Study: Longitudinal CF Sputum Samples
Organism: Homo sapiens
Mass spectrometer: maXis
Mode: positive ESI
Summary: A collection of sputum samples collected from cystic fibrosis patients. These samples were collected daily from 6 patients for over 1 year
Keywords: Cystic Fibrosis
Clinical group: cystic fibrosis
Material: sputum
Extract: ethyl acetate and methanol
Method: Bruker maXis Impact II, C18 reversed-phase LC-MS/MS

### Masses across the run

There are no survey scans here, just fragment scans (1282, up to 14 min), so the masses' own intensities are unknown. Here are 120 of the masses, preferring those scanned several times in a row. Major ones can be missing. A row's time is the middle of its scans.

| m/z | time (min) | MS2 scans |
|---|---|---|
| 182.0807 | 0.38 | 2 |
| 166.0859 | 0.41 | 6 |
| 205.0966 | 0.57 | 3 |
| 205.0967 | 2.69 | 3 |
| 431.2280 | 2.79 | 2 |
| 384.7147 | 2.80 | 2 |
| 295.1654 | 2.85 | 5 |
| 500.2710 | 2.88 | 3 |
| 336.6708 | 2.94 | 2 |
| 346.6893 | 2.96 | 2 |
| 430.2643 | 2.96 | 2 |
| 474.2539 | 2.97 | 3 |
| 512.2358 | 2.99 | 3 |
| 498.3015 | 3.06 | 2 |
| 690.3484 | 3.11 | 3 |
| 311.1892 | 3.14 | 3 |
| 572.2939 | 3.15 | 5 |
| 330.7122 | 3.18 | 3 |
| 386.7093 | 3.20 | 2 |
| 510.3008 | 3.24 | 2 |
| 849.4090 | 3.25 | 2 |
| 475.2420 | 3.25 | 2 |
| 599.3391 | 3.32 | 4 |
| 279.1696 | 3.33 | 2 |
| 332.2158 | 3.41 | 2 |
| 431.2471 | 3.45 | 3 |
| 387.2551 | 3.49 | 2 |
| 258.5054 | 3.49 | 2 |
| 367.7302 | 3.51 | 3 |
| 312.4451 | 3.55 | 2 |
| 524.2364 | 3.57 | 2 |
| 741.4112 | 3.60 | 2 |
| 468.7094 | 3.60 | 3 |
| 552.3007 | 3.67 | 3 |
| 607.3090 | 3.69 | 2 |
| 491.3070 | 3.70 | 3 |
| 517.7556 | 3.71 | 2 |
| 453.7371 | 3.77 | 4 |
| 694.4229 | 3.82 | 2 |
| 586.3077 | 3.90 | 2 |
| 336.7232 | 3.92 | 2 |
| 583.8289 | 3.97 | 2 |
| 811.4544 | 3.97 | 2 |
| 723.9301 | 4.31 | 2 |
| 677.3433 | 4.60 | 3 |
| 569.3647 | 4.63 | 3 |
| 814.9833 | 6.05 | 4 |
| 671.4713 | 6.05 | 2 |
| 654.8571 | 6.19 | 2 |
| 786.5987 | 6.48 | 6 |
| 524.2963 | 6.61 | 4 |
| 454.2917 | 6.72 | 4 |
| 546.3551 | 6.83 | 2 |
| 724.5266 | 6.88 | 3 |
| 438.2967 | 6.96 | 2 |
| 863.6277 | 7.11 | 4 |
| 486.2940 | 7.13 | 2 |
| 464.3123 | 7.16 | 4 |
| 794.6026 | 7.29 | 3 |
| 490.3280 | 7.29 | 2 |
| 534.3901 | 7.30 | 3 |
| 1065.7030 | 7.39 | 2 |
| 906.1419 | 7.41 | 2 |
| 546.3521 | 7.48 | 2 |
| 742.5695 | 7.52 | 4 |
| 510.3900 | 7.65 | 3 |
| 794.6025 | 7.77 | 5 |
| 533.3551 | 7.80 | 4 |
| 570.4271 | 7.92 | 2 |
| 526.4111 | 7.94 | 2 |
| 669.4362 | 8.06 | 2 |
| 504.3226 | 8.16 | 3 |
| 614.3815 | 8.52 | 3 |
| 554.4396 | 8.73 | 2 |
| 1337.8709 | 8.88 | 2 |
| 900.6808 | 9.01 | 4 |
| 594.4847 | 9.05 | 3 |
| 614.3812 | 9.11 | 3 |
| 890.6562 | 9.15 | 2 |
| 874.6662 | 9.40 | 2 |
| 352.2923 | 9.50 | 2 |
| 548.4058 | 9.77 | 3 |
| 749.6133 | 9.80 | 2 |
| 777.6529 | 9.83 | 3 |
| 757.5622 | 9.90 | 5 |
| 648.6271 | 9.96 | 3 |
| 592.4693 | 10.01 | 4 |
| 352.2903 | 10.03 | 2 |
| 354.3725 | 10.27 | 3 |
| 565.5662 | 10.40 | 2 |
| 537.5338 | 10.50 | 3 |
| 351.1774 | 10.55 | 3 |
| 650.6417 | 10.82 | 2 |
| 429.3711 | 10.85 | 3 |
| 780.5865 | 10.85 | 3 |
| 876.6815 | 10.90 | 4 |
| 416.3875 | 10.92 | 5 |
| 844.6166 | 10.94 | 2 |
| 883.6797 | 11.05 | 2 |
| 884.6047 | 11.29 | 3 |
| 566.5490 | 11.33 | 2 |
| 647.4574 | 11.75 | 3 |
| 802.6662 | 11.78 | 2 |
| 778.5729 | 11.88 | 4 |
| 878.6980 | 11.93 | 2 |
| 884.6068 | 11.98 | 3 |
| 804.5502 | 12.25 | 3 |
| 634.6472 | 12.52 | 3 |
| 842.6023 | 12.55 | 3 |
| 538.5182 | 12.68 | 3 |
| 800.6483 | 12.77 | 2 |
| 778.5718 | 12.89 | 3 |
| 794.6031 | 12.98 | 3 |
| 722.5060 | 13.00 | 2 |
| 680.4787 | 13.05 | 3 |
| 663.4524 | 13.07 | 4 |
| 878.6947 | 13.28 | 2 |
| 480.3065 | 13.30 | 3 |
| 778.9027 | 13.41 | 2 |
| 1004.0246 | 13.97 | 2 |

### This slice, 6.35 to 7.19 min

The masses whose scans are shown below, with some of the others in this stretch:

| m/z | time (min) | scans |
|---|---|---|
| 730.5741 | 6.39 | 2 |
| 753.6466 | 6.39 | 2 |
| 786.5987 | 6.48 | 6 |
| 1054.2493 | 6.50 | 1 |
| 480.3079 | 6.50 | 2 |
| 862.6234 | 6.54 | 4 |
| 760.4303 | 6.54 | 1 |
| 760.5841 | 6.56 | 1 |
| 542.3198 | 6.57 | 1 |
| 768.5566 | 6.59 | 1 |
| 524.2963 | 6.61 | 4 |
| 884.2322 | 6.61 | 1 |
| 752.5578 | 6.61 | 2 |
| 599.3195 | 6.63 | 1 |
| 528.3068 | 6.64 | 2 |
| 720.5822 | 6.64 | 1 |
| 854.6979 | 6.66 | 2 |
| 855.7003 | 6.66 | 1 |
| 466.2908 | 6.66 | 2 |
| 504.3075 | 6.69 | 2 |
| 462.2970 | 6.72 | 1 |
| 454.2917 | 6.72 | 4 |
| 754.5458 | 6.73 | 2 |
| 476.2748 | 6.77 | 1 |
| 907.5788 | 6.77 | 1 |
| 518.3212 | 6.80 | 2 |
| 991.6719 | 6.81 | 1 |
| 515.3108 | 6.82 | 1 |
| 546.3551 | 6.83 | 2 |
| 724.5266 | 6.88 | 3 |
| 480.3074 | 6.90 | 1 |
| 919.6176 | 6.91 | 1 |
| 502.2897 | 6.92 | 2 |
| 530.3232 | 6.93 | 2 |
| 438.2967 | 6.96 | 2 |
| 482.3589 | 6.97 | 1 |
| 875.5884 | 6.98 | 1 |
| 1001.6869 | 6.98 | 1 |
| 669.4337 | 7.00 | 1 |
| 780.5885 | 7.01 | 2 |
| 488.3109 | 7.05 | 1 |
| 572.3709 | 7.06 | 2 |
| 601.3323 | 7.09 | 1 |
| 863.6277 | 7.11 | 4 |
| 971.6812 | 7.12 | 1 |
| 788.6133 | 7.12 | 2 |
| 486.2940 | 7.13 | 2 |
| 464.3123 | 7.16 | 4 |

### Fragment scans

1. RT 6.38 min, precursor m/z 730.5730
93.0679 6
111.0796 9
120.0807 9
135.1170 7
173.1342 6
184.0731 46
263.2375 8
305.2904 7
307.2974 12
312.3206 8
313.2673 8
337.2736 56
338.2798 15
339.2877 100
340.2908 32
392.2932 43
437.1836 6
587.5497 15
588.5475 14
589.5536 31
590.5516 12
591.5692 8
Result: Composition C41H81NO7P+; not identified further. (p = 0.99).
Peaks: 591.5692 = C39H75O3+ | 590.5516 = C38H72NO3+ | 589.5536 = C39H73O3+ | 588.5475 = C35H75NO3P+ | 587.5497 = C36H76O3P+ | 339.2877 = C21H39O3+ | 337.2736 = C21H37O3+ | 263.2375 = C18H31O+ | 135.1170 = C10H15+ | 120.0807 = C8H10N+ | 111.0796 = C7H11O+

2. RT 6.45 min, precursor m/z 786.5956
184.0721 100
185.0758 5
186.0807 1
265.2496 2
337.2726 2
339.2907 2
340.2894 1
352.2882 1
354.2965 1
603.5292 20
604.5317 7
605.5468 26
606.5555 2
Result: PC 36:2, C44H84NO8P, [M+H]+; phosphatidylcholine by its class-specific fragments. Only the total of carbons and double bonds is known.

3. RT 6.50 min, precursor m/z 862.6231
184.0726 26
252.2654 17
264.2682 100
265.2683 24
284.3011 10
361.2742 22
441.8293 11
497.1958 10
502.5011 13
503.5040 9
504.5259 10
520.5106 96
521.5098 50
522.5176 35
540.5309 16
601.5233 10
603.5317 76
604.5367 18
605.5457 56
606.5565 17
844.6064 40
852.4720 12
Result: Composition C46H88NO13+; not identified further. A better scan would help confirm this.

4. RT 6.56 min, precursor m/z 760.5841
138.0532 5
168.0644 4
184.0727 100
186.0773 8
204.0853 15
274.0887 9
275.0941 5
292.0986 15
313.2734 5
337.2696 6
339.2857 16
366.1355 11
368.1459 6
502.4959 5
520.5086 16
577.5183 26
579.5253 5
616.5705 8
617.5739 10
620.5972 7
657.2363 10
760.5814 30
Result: [M+H]+ of PC 34:1, C42H82NO8P (rule-based lipid annotation).
Peaks: 760.5814 = C42H83NO8P+ precursor | 620.5972 = C40H78NO3+ | 577.5183 = C37H69O4+ | 520.5086 = C34H66NO2+ | 502.4959 = C34H64NO+ | 368.1459 = C14H27NO8P+ | 313.2734 = C19H37O3+ | 168.0644 = C8H10NO3+

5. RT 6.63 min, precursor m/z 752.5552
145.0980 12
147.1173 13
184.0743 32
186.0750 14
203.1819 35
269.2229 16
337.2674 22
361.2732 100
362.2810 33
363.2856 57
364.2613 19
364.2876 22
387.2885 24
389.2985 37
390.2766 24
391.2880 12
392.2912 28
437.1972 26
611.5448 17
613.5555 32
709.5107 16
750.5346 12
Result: Composition C43H79NO7P+; not identified further. (p = 0.96). Likely class: Glycerophospholipids.
Peaks: 613.5555 = C41H73O3+ | 392.2912 = C20H43NO4P+ | 391.2880 = C27H37NO+• | 390.2766 = C20H41NO4P+ | 387.2885 = C25H39O3+ | 364.2613 = C18H39NO4P+ | 362.2810 = C19H41NO3P+ | 361.2732 = C23H37O3+ | 186.0750 = C8H12NO4+ | 147.1173 = C11H15+

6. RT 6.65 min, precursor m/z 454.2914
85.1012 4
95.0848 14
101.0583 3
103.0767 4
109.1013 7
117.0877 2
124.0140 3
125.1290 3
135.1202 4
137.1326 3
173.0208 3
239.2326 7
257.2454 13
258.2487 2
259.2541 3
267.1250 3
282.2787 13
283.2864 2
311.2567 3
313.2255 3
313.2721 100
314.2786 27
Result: LPE 16:0, C21H44NO7P, [M+H]+; lysophosphatidylethanolamine by its class-specific fragments.
Peaks: 313.2721 = C19H37O3+ | 282.2787 = C18H36NO+ | 109.1013 = C8H13+ | 95.0848 = C7H11+

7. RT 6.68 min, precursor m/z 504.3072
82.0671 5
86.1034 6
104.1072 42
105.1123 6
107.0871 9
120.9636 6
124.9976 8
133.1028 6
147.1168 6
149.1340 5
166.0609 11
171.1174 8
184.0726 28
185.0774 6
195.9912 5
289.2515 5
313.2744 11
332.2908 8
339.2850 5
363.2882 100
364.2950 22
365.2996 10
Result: Composition C25H47NO7P+; not identified further. (p = 0.98).
Peaks: 363.2882 = C23H39O3+ | 313.2744 = C19H37O3+ | 289.2515 = C20H33O+ | 171.1174 = C13H15+ | 147.1168 = C11H15+ | 104.1072 = C5H14NO+

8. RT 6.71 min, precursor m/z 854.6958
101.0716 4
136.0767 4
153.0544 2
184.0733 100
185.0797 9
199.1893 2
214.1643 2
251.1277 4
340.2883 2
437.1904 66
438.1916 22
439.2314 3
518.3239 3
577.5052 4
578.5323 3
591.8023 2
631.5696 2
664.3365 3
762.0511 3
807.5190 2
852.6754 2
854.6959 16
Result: ether phosphatidylcholine; PC O-42:3; C50H96NO7P; [M+H]+.

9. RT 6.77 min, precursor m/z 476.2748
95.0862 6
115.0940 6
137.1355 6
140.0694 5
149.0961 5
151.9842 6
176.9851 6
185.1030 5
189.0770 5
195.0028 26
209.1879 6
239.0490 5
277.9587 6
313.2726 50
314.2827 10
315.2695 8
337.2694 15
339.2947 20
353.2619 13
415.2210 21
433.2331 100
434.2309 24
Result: Comes out with scan 6, and together they fit one molecule, C21H44NO7P, as [M+H]+ there and [M+Na]+ here. Tentatively the lipid LPE 16:0 (C21H44NO7P, [M+Na]+). (p = 0.69).
Peaks: 433.2331 = C19H39NaO7P+ (C2H5N lost) | 415.2210 = C19H37NaO6P+ (C2H7NO lost) | 313.2726 = C19H37O3+ | 209.1879 = C12H26NaO+ | 195.0028 = C3H9NaO6P+ | 149.0961 = C10H13O+ | 95.0862 = C7H11+

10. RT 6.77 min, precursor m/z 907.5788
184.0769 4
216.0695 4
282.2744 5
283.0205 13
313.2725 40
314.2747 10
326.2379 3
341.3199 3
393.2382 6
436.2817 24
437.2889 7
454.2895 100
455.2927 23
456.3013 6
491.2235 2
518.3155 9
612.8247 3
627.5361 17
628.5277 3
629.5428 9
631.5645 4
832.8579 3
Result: Appears at about the same time as scan 6, and together they fit one molecule, C21H44NO7P, as [M+H]+ there and [2M+H]+ here. So this ion is probably C42H89N2O14P2+.
Peaks: 437.2889 = C25H41O6+ | 436.2817 = C21H43NO6P+ | 313.2725 = C19H37O3+

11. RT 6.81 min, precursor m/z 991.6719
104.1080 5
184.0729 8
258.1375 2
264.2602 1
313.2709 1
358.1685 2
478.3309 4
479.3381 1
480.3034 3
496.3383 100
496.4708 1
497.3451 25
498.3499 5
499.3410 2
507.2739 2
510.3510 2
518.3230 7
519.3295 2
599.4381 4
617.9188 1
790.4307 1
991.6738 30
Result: Composition C48H101N2O14P2+; not identified further. (p = 0.98).
Peaks: 991.6738 = C48H101N2O14P2+ precursor | 518.3230 = C26H49NO7P+ | 496.3383 = C24H51NO7P+ | 478.3309 = C31H44NO3+

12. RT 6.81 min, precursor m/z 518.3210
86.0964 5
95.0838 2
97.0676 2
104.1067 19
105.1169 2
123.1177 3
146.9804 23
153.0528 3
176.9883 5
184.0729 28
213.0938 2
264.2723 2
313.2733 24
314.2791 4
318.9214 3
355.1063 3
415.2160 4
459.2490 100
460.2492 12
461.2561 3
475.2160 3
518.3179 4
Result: [M+Na]+ of LPC 16:0, C24H50NO7P. (p = 0.93).
Peaks: 518.3179 = C24H50NNaO7P+ precursor | 459.2490 = C21H41NaO7P+ (C3H9N lost) | 313.2733 = C19H37O3+ | 104.1067 = C5H14NO+ | 86.0964 = C5H12N+

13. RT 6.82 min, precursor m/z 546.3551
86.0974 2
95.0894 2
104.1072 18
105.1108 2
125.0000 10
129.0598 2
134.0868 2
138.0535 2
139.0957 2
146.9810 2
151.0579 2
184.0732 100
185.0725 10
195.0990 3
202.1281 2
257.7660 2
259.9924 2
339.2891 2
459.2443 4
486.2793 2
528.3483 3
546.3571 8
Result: Likely formula C28H52NO7P ([M+H]+, ion C28H53NO7P+). (p = 0.96).
Peaks: 546.3571 = C28H53NO7P+ precursor | 125.0000 = C2H6O4P+ | 104.1072 = C5H14NO+

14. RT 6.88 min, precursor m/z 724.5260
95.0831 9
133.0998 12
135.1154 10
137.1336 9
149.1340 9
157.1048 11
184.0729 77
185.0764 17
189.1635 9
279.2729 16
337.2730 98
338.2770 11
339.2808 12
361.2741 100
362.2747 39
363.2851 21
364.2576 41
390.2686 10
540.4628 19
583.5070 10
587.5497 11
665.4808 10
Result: Composition C41H75NO7P+; not identified further. (p = 0.95).
Peaks: 583.5070 = C39H67O3+ | 361.2741 = C23H37O3+ | 337.2730 = C21H37O3+ | 189.1635 = C14H21+

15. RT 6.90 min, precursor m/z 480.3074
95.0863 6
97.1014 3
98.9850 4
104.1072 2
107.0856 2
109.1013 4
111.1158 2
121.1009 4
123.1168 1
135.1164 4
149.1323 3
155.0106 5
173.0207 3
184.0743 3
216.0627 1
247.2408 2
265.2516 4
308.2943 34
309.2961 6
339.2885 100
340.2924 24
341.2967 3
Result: [M+H]+ of LPE 18:1, C23H46NO7P (rule-based lipid annotation).
Peaks: 339.2885 = C21H39O3+ | 308.2943 = C20H38NO+ | 265.2516 = C18H33O+ | 155.0106 = C3H8O5P+ | 135.1164 = C10H15+ | 95.0863 = C7H11+

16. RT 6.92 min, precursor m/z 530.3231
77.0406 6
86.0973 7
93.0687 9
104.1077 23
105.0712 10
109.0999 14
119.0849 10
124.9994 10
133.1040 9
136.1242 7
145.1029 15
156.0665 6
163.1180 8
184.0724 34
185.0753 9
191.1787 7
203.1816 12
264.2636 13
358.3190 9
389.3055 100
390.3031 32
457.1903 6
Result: Composition C27H49NO7P+; not identified further. (p = 0.99).
Peaks: 389.3055 = C25H41O3+ | 191.1787 = C14H23+ | 124.9994 = C2H6O4P+ | 119.0849 = C9H11+ | 104.1077 = C5H14NO+ | 86.0973 = C5H12N+

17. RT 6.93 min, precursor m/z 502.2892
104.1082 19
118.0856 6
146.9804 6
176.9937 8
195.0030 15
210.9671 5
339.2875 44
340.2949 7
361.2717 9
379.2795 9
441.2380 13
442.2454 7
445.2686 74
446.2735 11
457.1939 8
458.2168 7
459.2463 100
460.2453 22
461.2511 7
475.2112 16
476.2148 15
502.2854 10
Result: Elutes with scan 15, and the two masses fit one molecule, C23H46NO7P, as [M+H]+ there and [M+Na]+ here. That would make the ion C23H46NNaO7P+.
Peaks: 502.2854 = C23H46NNaO7P+ precursor | 459.2463 = C21H41NaO7P+ (C2H5N lost) | 445.2686 = C21H43NaO6P+ (C2H3NO lost) | 441.2380 = C21H39NaO6P+ (C2H7NO lost) | 361.2717 = C21H38NaO3+ | 339.2875 = C19H40NaO3+ | 195.0030 = C3H9NaO6P+ | 118.0856 = C5H12NO2+

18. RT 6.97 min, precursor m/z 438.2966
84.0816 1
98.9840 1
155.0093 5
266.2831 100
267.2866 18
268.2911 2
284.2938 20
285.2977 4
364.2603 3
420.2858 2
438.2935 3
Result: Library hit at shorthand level: LPE O-16:1 | C21H44NO6P | [M+H]+. Double-bond position and branching are not determined.
Peaks: 438.2935 = C21H45NO6P+ precursor | 420.2858 = C21H43NO5P+ (H2O lost) | 364.2603 = C18H39NO4P+ (C3H6O2 lost) | 284.2938 = C18H38NO+ | 266.2831 = C18H36N+ | 155.0093 = C3H8O5P+ | 98.9840 = H4O4P+ | 84.0816 = C5H10N+

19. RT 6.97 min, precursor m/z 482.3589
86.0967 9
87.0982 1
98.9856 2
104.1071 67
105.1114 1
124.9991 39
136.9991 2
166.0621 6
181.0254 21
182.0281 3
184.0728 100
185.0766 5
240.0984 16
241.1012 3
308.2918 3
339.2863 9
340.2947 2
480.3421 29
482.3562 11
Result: [M+H]+ of C24H52NO6P. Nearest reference: LPC O-16:0; the fit is partial.
Peaks: 482.3562 = C24H53NO6P+ precursor | 166.0621 = C5H13NO3P+ | 124.9991 = C2H6O4P+ | 104.1071 = C5H14NO+ | 86.0967 = C5H12N+

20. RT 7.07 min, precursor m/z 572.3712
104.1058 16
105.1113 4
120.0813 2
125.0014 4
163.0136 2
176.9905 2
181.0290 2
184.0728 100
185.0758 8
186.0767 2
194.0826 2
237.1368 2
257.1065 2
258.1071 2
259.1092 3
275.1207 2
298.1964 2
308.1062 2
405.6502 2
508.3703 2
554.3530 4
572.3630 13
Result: Lipid: LPC 22:4 (C30H54NO7P, [M+H]+).

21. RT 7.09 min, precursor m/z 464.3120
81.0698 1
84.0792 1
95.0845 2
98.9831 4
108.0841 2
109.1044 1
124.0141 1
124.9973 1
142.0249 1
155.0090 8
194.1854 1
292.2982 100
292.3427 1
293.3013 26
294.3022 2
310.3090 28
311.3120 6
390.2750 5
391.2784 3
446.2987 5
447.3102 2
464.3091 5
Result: LPE O-18:2, C23H46NO6P, [M+H]+ (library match).
Peaks: 464.3091 = C23H47NO6P+ precursor | 390.2750 = C20H41NO4P+ (C3H6O2 lost) | 310.3090 = C20H40NO+

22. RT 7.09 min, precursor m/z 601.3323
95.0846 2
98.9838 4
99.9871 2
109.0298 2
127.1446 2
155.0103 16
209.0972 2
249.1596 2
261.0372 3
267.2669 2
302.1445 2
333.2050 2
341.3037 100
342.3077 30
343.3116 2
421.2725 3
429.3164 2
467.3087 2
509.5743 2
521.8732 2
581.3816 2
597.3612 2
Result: [M+H]+ of LPI 18:0, C27H53O12P. (p = 0.93).
Peaks: 341.3037 = C21H41O3+ | 155.0103 = C3H8O5P+ | 98.9838 = H4O4P+

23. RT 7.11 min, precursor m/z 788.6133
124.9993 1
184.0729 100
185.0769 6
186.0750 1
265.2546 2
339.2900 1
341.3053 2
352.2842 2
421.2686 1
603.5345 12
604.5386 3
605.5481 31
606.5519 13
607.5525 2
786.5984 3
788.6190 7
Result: Fragments are those of a phosphatidylcholine. Mass fits PC 36:1, C44H86NO8P, as [M+H]+.
Peaks: 788.6190 = C44H87NO8P+ precursor | 605.5481 = C39H73O4+ | 603.5345 = C39H71O4+

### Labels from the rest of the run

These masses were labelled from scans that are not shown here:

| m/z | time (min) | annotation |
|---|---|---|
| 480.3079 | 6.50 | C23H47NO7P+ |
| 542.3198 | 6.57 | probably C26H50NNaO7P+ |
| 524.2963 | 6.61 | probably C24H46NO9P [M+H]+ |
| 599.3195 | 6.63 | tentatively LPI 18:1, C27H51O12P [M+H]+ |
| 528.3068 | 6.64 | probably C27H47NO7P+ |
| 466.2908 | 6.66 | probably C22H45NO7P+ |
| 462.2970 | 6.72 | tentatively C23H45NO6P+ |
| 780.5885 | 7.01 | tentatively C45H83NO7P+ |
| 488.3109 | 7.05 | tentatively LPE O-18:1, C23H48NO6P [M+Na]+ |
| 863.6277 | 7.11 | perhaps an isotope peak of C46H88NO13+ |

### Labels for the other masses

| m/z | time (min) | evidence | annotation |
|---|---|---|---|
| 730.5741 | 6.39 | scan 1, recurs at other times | C41H81NO7P+ (perhaps background, or a peak's tail) |
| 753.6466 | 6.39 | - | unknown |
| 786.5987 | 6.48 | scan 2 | PC 36:2, C44H84NO8P [M+H]+ |
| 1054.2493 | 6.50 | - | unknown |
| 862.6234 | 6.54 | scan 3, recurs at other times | probably C46H88NO13+ (perhaps background, or a peak's tail) |
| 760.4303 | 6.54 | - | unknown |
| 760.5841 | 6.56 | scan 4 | PC 34:1, C42H82NO8P [M+H]+ |
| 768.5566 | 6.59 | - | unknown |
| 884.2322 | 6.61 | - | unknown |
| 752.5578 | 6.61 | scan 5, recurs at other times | C43H79NO7P+ (perhaps background, or a peak's tail) |
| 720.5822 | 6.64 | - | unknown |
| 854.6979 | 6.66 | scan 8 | PC O-42:3, C50H96NO7P [M+H]+ |
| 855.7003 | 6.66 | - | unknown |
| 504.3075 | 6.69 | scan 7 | C25H47NO7P+ |
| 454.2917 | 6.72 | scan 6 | LPE 16:0, C21H44NO7P [M+H]+ |
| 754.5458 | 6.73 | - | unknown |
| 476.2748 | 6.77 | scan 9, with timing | probably [M+Na]+ of the molecule that gives 454.2917 (LPE 16:0) |
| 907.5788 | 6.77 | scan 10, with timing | probably [2M+H]+ of the molecule that gives 454.2917 (LPE 16:0) |
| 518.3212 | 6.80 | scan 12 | LPC 16:0, C24H50NO7P [M+Na]+ |
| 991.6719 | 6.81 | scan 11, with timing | probably [2M+H]+ of the molecule that gives 518.3212 (LPC 16:0) |
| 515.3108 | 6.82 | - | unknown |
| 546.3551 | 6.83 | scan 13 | probably C28H52NO7P [M+H]+ |
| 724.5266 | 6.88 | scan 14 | C41H75NO7P+ |
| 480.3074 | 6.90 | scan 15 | LPE 18:1, C23H46NO7P [M+H]+ |
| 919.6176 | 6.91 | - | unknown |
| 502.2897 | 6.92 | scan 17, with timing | probably [M+Na]+ of the molecule that gives 480.3074 (LPE 18:1) |
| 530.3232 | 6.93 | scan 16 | C27H49NO7P+ |
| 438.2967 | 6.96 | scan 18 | putatively LPE O-16:1, C21H44NO6P [M+H]+ |
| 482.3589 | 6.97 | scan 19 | tentatively LPC O-16:0 or an isomer, C24H52NO6P [M+H]+ |
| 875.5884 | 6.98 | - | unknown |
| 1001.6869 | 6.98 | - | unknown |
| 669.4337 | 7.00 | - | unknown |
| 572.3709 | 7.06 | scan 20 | LPC 22:4, C30H54NO7P [M+H]+ |
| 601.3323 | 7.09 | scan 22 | LPI 18:0, C27H53O12P [M+H]+ |
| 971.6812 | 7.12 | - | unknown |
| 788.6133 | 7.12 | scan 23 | PC 36:1, C44H86NO8P [M+H]+ |
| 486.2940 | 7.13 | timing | probably [M+Na]+ of the molecule that gives 464.3123 (putatively LPE O-18:2) |
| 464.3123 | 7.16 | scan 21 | putatively LPE O-18:2, C23H46NO6P [M+H]+ |

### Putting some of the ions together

- At 6.72 min, 3 masses probably come from one molecule, LPE 16:0 (C21H44NO7P): 454.2917 [M+H]+, 476.2748 [M+Na]+ and 907.5788 [2M+H]+.
- At 6.80 min, 2 masses probably come from one molecule, LPC 16:0 (C24H50NO7P): 518.3212 [M+Na]+ and 991.6719 [2M+H]+.
- At 6.90 min, 2 masses probably come from one molecule, LPE 18:1 (C23H46NO7P): 480.3074 [M+H]+ and 502.2897 [M+Na]+.
- At 7.16 min, 2 masses probably come from one molecule, putatively LPE O-18:2 (C23H46NO6P): 464.3123 [M+H]+ and 486.2940 [M+Na]+.